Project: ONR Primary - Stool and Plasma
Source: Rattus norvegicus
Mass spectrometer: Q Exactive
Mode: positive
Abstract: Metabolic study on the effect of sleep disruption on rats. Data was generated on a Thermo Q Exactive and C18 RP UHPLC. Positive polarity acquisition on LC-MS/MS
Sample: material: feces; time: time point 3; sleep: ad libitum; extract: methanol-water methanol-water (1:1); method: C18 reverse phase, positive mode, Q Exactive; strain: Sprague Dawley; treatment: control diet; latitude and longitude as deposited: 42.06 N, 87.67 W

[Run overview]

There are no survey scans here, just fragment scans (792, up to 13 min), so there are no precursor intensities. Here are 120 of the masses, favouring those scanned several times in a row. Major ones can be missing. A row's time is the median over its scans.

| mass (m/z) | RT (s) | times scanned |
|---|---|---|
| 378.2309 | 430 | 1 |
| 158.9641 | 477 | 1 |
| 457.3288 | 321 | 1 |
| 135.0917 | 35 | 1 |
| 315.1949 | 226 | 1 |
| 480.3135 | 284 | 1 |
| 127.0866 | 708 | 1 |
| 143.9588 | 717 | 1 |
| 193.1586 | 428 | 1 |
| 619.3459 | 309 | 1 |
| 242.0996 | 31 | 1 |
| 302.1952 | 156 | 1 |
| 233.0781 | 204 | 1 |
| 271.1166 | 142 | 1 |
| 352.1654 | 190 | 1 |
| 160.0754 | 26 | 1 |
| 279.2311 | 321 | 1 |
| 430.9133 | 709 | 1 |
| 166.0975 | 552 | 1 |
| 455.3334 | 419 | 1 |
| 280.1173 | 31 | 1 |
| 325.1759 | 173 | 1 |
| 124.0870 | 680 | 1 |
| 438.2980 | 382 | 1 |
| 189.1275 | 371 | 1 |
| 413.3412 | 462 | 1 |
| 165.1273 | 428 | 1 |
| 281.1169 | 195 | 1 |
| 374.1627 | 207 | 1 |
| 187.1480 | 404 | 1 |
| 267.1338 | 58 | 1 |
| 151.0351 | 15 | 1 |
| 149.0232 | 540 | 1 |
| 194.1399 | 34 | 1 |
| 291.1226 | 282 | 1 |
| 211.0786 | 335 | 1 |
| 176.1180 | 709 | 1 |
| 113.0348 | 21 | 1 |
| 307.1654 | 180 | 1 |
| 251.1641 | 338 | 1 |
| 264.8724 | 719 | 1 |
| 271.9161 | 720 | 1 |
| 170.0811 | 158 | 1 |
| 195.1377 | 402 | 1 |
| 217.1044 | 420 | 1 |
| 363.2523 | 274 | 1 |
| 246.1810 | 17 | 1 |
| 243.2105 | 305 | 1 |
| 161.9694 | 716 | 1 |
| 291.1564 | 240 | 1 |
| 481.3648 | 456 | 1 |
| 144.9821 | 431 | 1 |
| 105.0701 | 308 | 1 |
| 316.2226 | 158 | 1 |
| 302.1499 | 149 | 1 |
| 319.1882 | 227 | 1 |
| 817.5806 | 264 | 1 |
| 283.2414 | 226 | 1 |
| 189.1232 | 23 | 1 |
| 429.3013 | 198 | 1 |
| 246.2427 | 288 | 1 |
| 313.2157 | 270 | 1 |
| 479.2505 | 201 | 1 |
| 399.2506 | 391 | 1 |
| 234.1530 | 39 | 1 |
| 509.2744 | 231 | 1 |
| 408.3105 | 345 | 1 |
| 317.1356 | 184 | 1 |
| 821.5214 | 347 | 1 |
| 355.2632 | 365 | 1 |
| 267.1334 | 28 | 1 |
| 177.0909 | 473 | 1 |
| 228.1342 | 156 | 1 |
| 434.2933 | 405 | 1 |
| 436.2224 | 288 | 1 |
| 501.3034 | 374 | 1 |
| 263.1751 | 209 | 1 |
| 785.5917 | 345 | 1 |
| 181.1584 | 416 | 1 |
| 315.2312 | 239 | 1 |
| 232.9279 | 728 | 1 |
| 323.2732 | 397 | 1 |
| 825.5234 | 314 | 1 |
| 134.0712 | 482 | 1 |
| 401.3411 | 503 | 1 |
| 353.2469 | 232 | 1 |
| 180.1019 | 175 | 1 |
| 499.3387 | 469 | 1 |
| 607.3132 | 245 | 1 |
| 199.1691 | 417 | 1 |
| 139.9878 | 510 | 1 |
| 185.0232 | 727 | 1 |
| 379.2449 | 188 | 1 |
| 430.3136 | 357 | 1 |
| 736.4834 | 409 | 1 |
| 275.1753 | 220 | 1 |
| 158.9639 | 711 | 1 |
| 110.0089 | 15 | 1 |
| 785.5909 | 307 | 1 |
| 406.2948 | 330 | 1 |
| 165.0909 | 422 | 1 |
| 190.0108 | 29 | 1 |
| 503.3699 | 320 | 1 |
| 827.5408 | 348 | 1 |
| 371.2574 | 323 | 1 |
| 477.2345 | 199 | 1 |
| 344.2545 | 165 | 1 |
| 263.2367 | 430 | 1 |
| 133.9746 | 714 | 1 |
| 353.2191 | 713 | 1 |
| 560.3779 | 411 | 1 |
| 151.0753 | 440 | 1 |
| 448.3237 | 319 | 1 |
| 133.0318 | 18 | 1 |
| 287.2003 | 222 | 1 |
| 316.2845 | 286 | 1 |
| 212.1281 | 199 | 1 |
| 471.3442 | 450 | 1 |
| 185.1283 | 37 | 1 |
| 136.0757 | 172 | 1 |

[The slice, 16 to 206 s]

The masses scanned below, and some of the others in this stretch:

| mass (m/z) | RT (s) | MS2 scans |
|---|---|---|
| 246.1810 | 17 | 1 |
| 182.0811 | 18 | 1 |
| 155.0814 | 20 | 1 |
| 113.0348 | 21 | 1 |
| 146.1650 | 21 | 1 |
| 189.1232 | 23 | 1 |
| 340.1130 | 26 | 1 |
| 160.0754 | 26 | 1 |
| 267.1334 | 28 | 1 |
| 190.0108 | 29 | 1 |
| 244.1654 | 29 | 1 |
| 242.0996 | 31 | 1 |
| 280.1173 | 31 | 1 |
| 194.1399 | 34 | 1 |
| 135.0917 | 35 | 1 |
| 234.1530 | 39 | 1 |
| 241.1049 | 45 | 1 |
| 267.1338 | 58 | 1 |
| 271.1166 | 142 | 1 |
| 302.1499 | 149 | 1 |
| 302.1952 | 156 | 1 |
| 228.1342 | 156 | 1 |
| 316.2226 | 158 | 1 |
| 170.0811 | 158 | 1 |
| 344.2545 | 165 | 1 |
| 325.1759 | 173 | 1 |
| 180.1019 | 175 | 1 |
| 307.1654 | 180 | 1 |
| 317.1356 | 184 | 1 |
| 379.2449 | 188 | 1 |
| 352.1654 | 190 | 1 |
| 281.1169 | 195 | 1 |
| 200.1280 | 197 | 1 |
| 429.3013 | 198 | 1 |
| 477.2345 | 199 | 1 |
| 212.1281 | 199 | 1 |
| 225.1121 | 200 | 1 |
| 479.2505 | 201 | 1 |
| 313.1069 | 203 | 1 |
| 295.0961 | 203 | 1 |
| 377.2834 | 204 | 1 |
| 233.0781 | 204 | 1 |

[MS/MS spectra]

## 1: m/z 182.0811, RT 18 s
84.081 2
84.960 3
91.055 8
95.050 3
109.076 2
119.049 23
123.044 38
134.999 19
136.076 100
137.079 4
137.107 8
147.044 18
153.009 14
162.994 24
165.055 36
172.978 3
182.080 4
C9H11NO3, [M+H]+: Tyrosine or an isomer (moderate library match). NC(Cc1ccc(O)cc1)C(=O)O. Belongs to Organic acids and derivatives > Carboxylic acids and derivatives.
Peak formulas, by exact mass:
  91.055 C7H7+ loss of C2H5NO3
  95.050 C6H7O+ loss of C3H5NO2
  119.049 C8H7O+ loss of CH5NO2
  123.044 C7H7O2+ loss of C2H5NO
  136.076 C8H10NO+ loss of CH2O2
  147.044 C9H7O2+ loss of H2O + NH3
  165.055 C9H9O3+ loss of NH3
  182.080 C9H12NO3+ precursor

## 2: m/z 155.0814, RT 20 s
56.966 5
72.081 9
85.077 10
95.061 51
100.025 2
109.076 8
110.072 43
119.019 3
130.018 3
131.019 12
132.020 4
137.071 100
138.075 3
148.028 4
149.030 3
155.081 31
C7H11N2O2+; most likely C7H10N2O2 as [M+H]+. No structure assigned. (p = 0.97).
Structure candidates for C7H10N2O2 [M+H]+, most likely first:
  3-(1-methylimidazol-4-yl)propanoic acid, Cn1cnc(CCC(=O)O)c1: 0.10
  other: 0.90
Peak formulas, by exact mass:
  72.081 C4H10N+ loss of C3HNO2
  85.077 C4H9N2+ loss of C3H2O2
  95.061 C5H7N2+ loss of C2H4O2
  109.076 C6H9N2+ loss of CH2O2
  137.071 C7H9N2O+ loss of H2O
  155.081 C7H11N2O2+ precursor

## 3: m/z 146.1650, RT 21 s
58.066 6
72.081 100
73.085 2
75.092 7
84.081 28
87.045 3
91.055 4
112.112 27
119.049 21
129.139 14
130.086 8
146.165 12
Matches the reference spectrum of spermidine. Formula C7H19N3, ion [M+H]+, structure NCCCCNCCCN.
Peak formulas, by exact mass:
  58.066 C3H8N+ loss of C4H12N2
  72.081 C4H10N+ loss of C3H10N2
  75.092 C3H11N2+ loss of C4H9N
  129.139 C7H17N2+ loss of NH3
  146.165 C7H20N3+ precursor

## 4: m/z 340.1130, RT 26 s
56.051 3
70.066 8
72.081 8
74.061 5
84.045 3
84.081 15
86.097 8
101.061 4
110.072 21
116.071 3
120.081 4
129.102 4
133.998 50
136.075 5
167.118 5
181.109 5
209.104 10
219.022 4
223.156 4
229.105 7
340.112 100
Small ions: 129.102 C6H13N2O+, 120.081 C8H10N+, 116.071 C5H10NO2+, 110.072 C5H8N3+, 86.097 C5H12N+, 84.081 C5H10N+, 84.045 C4H6NO+, 74.061 C3H8NO+, 72.081 C4H10N+, 70.066 C4H8N+.

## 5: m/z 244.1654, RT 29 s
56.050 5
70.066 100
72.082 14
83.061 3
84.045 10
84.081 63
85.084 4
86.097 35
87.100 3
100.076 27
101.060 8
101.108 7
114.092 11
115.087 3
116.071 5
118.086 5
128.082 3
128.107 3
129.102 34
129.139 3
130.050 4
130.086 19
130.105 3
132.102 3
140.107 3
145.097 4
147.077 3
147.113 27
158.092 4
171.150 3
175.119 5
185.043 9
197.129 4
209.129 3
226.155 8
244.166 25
C11H22N3O3+; most likely C11H21N3O3 as [M+H]+. No structure assigned. (p = 0.97). Class: Carboxylic acids and derivatives.
Structure candidates for C11H21N3O3 [M+H]+, most likely first:
  prolyllysine, NCCCCC(NC(=O)C1CCCN1)C(=O)O: 0.27
  Lysylproline, NCCCCC(N)C(=O)N1CCCC1C(=O)O: 0.03
  other: 0.70
Peak formulas, by exact mass:
  56.050 C3H6N+ loss of C8H16N2O3
  70.066 C4H8N+ loss of C7H14N2O3
  72.082 C4H10N+ loss of C7H12N2O3
  84.045 C4H6NO+ loss of C7H16N2O2
  84.081 C5H10N+ loss of C6H12N2O3
  86.097 C5H12N+ loss of C6H10N2O3
  100.076 C5H10NO+ loss of C6H12N2O2
  101.060 C5H9O2+ loss of C6H13N3O
  101.108 C5H13N2+ loss of C6H9NO3
  114.092 C6H12NO+ loss of C5H10N2O2
  116.071 C5H10NO2+ loss of C6H12N2O
  118.086 C5H12NO2+ loss of C6H10N2O
  129.102 C6H13N2O+ loss of C5H9NO2
  130.086 C6H12NO2+ loss of C5H10N2O
  147.113 C6H15N2O2+ loss of C5H7NO
  158.092 C6H12N3O2+ loss of C5H10O
  226.155 C11H20N3O2+ loss of H2O
  244.166 C11H22N3O3+ precursor

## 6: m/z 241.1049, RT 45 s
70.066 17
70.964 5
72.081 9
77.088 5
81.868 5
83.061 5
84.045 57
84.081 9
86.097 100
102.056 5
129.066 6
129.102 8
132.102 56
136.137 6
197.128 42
Small ions: 132.102 C6H14NO2+, 129.102 C6H13N2O+, 102.056 C4H8NO2+, 86.097 C5H12N+, 84.081 C5H10N+, 84.045 C4H6NO+, 83.061 C4H7N2+, 72.081 C4H10N+, 70.066 C4H8N+.

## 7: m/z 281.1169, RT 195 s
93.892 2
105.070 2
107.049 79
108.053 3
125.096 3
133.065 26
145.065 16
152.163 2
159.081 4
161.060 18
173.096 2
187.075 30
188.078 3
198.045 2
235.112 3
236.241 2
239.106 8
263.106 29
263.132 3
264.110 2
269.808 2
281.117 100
The ion is C18H17O3+. (p = 1.00).
Peak formulas, by exact mass:
  107.049 C7H7O+ loss of C11H10O2
  133.065 C9H9O+ loss of C9H8O2
  145.065 C10H9O+ loss of C8H8O2
  159.081 C11H11O+ loss of C7H6O2
  161.060 C10H9O2+ loss of C8H8O
  187.075 C12H11O2+ loss of C6H6O
  235.112 C17H15O+ loss of CH2O2
  239.106 C16H15O2+ loss of C2H2O
  263.106 C18H15O2+ loss of H2O
  281.117 C18H17O3+ precursor

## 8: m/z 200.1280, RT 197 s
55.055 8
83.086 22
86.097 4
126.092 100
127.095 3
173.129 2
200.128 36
C10H18NO3+; most likely C10H17NO3 as [M+H]+. No structure assigned. (p = 0.96).
Peak formulas, by exact mass:
  55.055 C4H7+ loss of C6H11NO3
  83.086 C6H11+ loss of C4H7NO3
  126.092 C7H12NO+ loss of C3H6O2
  200.128 C10H18NO3+ precursor

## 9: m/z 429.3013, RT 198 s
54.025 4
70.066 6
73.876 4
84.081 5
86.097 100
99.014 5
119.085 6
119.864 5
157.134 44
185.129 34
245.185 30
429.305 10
Small ions: 157.134 C8H17N2O+, 119.085 C9H11+, 86.097 C5H12N+.

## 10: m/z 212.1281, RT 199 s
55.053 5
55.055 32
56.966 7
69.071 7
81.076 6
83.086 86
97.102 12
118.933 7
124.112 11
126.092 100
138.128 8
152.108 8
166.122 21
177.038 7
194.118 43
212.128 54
C11H18NO3+; most likely C11H17NO3 as [M+H]+. No structure assigned. (p = 0.83).
Peak formulas, by exact mass:
  55.055 C4H7+ loss of C7H11NO3
  69.071 C5H9+ loss of C6H9NO3
  83.086 C6H11+ loss of C5H7NO3
  97.102 C7H13+ loss of C4H5NO3
  124.112 C8H14N+ loss of C3H4O3
  126.092 C7H12NO+ loss of C4H6O2
  138.128 C9H16N+ loss of C2H2O3
  152.108 C9H14NO+ loss of C2H4O2
  166.122 C10H16NO+ loss of CH2O2
  194.118 C11H16NO2+ loss of H2O
  212.128 C11H18NO3+ precursor

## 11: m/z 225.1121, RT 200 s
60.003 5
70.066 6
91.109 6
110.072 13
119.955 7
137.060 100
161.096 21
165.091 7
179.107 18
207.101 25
C12H17O4+; most likely C12H16O4 as [M+H]+. No structure assigned. (p = 0.98).
Peak formulas, by exact mass:
  137.060 C8H9O2+ loss of C4H8O2
  161.096 C11H13O+ loss of CH2O2 + H2O
  165.091 C10H13O2+ loss of C2H4O2
  179.107 C11H15O2+ loss of CH2O2
  207.101 C12H15O3+ loss of H2O

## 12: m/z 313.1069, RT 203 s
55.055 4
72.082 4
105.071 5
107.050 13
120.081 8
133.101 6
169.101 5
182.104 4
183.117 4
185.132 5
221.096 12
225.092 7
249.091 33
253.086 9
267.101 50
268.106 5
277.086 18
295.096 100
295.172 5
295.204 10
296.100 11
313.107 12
C18H17O5+; most likely C18H16O5 as [M+H]+. No structure assigned. (p = 0.86).
Peak formulas, by exact mass:
  105.071 C8H9+
  107.050 C7H7O+
  133.101 C10H13+ loss of C8H4O5
  169.101 C13H13+ loss of C5H4O5
  183.117 C14H15+ loss of C4H2O5
  221.096 C16H13O+ loss of C2H4O4
  225.092 C15H13O2+ loss of C3H4O3
  249.091 C17H13O2+ loss of CH2O2 + H2O
  253.086 C16H13O3+ loss of C2H4O2
  267.101 C17H15O3+ loss of CH2O2
  277.086 C18H13O3+ loss of 2 H2O
  295.096 C18H15O4+ loss of H2O
  313.107 C18H17O5+ precursor

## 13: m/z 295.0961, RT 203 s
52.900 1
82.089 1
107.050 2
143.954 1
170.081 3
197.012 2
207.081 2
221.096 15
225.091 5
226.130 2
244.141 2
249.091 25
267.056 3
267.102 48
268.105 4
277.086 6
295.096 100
Comes out with scan 12, and together they fit one molecule, C18H16O5, as [M+H]+ there and [M+H-H2O]+ here. The ion is then C18H15O4+.
Peak formulas, by exact mass:
  107.050 C7H7O+ loss of C11H8O3
  221.096 C16H13O+ loss of C2H2O3
  225.091 C15H13O2+ loss of C3H2O2
  249.091 C17H13O2+ loss of CH2O2
  267.102 C17H15O3+ loss of CO
  277.086 C18H13O3+ loss of H2O
  295.096 C18H15O4+ precursor

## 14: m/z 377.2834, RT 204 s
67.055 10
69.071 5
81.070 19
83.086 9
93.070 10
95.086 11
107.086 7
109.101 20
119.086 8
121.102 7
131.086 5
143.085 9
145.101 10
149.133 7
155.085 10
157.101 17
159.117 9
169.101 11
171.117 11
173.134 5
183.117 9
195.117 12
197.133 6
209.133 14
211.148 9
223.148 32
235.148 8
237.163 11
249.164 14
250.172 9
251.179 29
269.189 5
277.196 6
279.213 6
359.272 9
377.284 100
C27H37O+; most likely C27H40O3 as [M+H-2H2O]+. No structure assigned. (p = 0.72). Class: Steroids and steroid derivatives.
Structure candidates for C27H40O3 [M+H-2H2O]+, most likely first:
  Calcipotriol, C=C1C(=CC=C2CCCC3(C)C2CCC3C(C)C=CC(O)C2CC2)CC(O)CC1O: 0.37
  CC(C=CC(O)C1CC1)C1CCC2C3=CC=C4CC(O)CC(O)C4(C)C3CCC21C: 0.16
  other: 0.47
Peak formulas, by exact mass:
  67.055 C5H7+
  69.071 C5H9+
  81.070 C6H9+
  83.086 C6H11+
  93.070 C7H9+
  95.086 C7H11+
  107.086 C8H11+
  109.101 C8H13+
  119.086 C9H11+
  121.102 C9H13+
  131.086 C10H11+
  143.085 C11H11+
  145.101 C11H13+
  149.133 C11H17+
  155.085 C12H11+
  157.101 C12H13+
  159.117 C12H15+
  169.101 C13H13+
  171.117 C13H15+
  173.134 C13H17+
  183.117 C14H15+ loss of C13H22O
  195.117 C15H15+ loss of C12H22O
  197.133 C15H17+ loss of C12H20O
  209.133 C16H17+ loss of C11H20O
  211.148 C16H19+ loss of C11H18O
  223.148 C17H19+ loss of C10H18O
  235.148 C18H19+ loss of C9H18O
  237.163 C18H21+ loss of C9H16O
  249.164 C19H21+ loss of C8H16O
  250.172 C19H22+•
  251.179 C19H23+ loss of C8H14O
  277.196 C21H25+ loss of C6H12O
  377.284 C27H37O+ precursor

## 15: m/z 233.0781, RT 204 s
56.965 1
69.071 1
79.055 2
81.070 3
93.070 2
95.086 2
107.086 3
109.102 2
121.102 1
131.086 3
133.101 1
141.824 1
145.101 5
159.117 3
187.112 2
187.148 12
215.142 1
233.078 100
C11H14NaO4+; most likely C11H14O4 as [M+Na]+. No structure assigned. (p = 0.84).
Structure candidates for C11H14O4 [M+Na]+, most likely first:
  COc1ccc(CCC(=O)O)cc1OC: 0.13
  other: 0.87
Peak formulas, by exact mass:
  69.071 C5H9+ loss of C6H5NaO4
  79.055 C6H7+ loss of C5H7NaO4
  81.070 C6H9+ loss of C5H5NaO4
  93.070 C7H9+ loss of C4H5NaO4
  95.086 C7H11+ loss of C4H3NaO4
  107.086 C8H11+ loss of C3H3NaO4
  109.102 C8H13+ loss of C3HNaO4
  121.102 C9H13+ loss of C2HNaO4
  131.086 C10H11+ loss of CH3NaO4
  233.078 C11H14NaO4+ precursor

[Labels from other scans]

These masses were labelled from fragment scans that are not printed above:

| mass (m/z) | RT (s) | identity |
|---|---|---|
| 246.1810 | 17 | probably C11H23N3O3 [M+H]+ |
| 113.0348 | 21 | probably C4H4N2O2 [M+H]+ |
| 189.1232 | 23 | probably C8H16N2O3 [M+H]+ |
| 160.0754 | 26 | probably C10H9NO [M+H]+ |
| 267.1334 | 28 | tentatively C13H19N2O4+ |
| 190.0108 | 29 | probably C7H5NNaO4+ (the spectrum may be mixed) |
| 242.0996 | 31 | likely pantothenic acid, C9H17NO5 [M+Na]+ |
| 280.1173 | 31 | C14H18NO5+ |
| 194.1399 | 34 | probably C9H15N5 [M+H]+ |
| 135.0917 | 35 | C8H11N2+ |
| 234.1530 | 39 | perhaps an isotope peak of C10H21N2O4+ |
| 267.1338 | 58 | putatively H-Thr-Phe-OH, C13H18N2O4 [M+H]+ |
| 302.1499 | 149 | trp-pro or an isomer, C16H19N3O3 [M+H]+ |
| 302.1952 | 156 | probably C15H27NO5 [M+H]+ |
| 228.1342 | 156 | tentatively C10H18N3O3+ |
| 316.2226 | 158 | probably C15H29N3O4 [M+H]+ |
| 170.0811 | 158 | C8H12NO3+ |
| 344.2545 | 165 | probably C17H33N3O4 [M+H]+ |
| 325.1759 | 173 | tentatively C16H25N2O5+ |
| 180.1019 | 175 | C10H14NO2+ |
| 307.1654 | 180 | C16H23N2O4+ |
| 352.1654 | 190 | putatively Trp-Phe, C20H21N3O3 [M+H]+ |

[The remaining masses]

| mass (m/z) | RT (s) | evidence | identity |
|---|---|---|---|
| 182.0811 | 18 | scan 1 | tentatively Tyrosine or an isomer, C9H11NO3 [M+H]+ |
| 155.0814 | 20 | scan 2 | probably C7H10N2O2 [M+H]+ |
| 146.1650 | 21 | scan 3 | putatively spermidine, C7H19N3 [M+H]+ |
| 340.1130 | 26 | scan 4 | unknown |
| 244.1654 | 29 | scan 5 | probably C11H21N3O3 [M+H]+ |
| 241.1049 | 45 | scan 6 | unknown |
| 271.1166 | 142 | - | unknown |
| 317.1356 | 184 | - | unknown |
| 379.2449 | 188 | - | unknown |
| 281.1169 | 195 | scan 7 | C18H17O3+ |
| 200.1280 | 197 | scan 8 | probably C10H17NO3 [M+H]+ |
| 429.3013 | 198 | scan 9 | unknown |
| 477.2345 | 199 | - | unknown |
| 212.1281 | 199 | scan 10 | probably C11H17NO3 [M+H]+ |
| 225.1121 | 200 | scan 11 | probably C12H16O4 [M+H]+ |
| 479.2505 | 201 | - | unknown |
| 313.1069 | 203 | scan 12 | probably C18H16O5 [M+H]+ |
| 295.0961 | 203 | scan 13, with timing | probably [M+H-H2O]+ of the molecule that gives 313.1069 (C18H16O5) |
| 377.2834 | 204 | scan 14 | probably C27H40O3 [M+H-2H2O]+ |
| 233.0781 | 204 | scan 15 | probably C11H14O4 [M+Na]+ |

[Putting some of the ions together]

- At 203 s, 2 masses probably come from one molecule, C18H16O5: 313.1069 [M+H]+ and 295.0961 [M+H-H2O]+.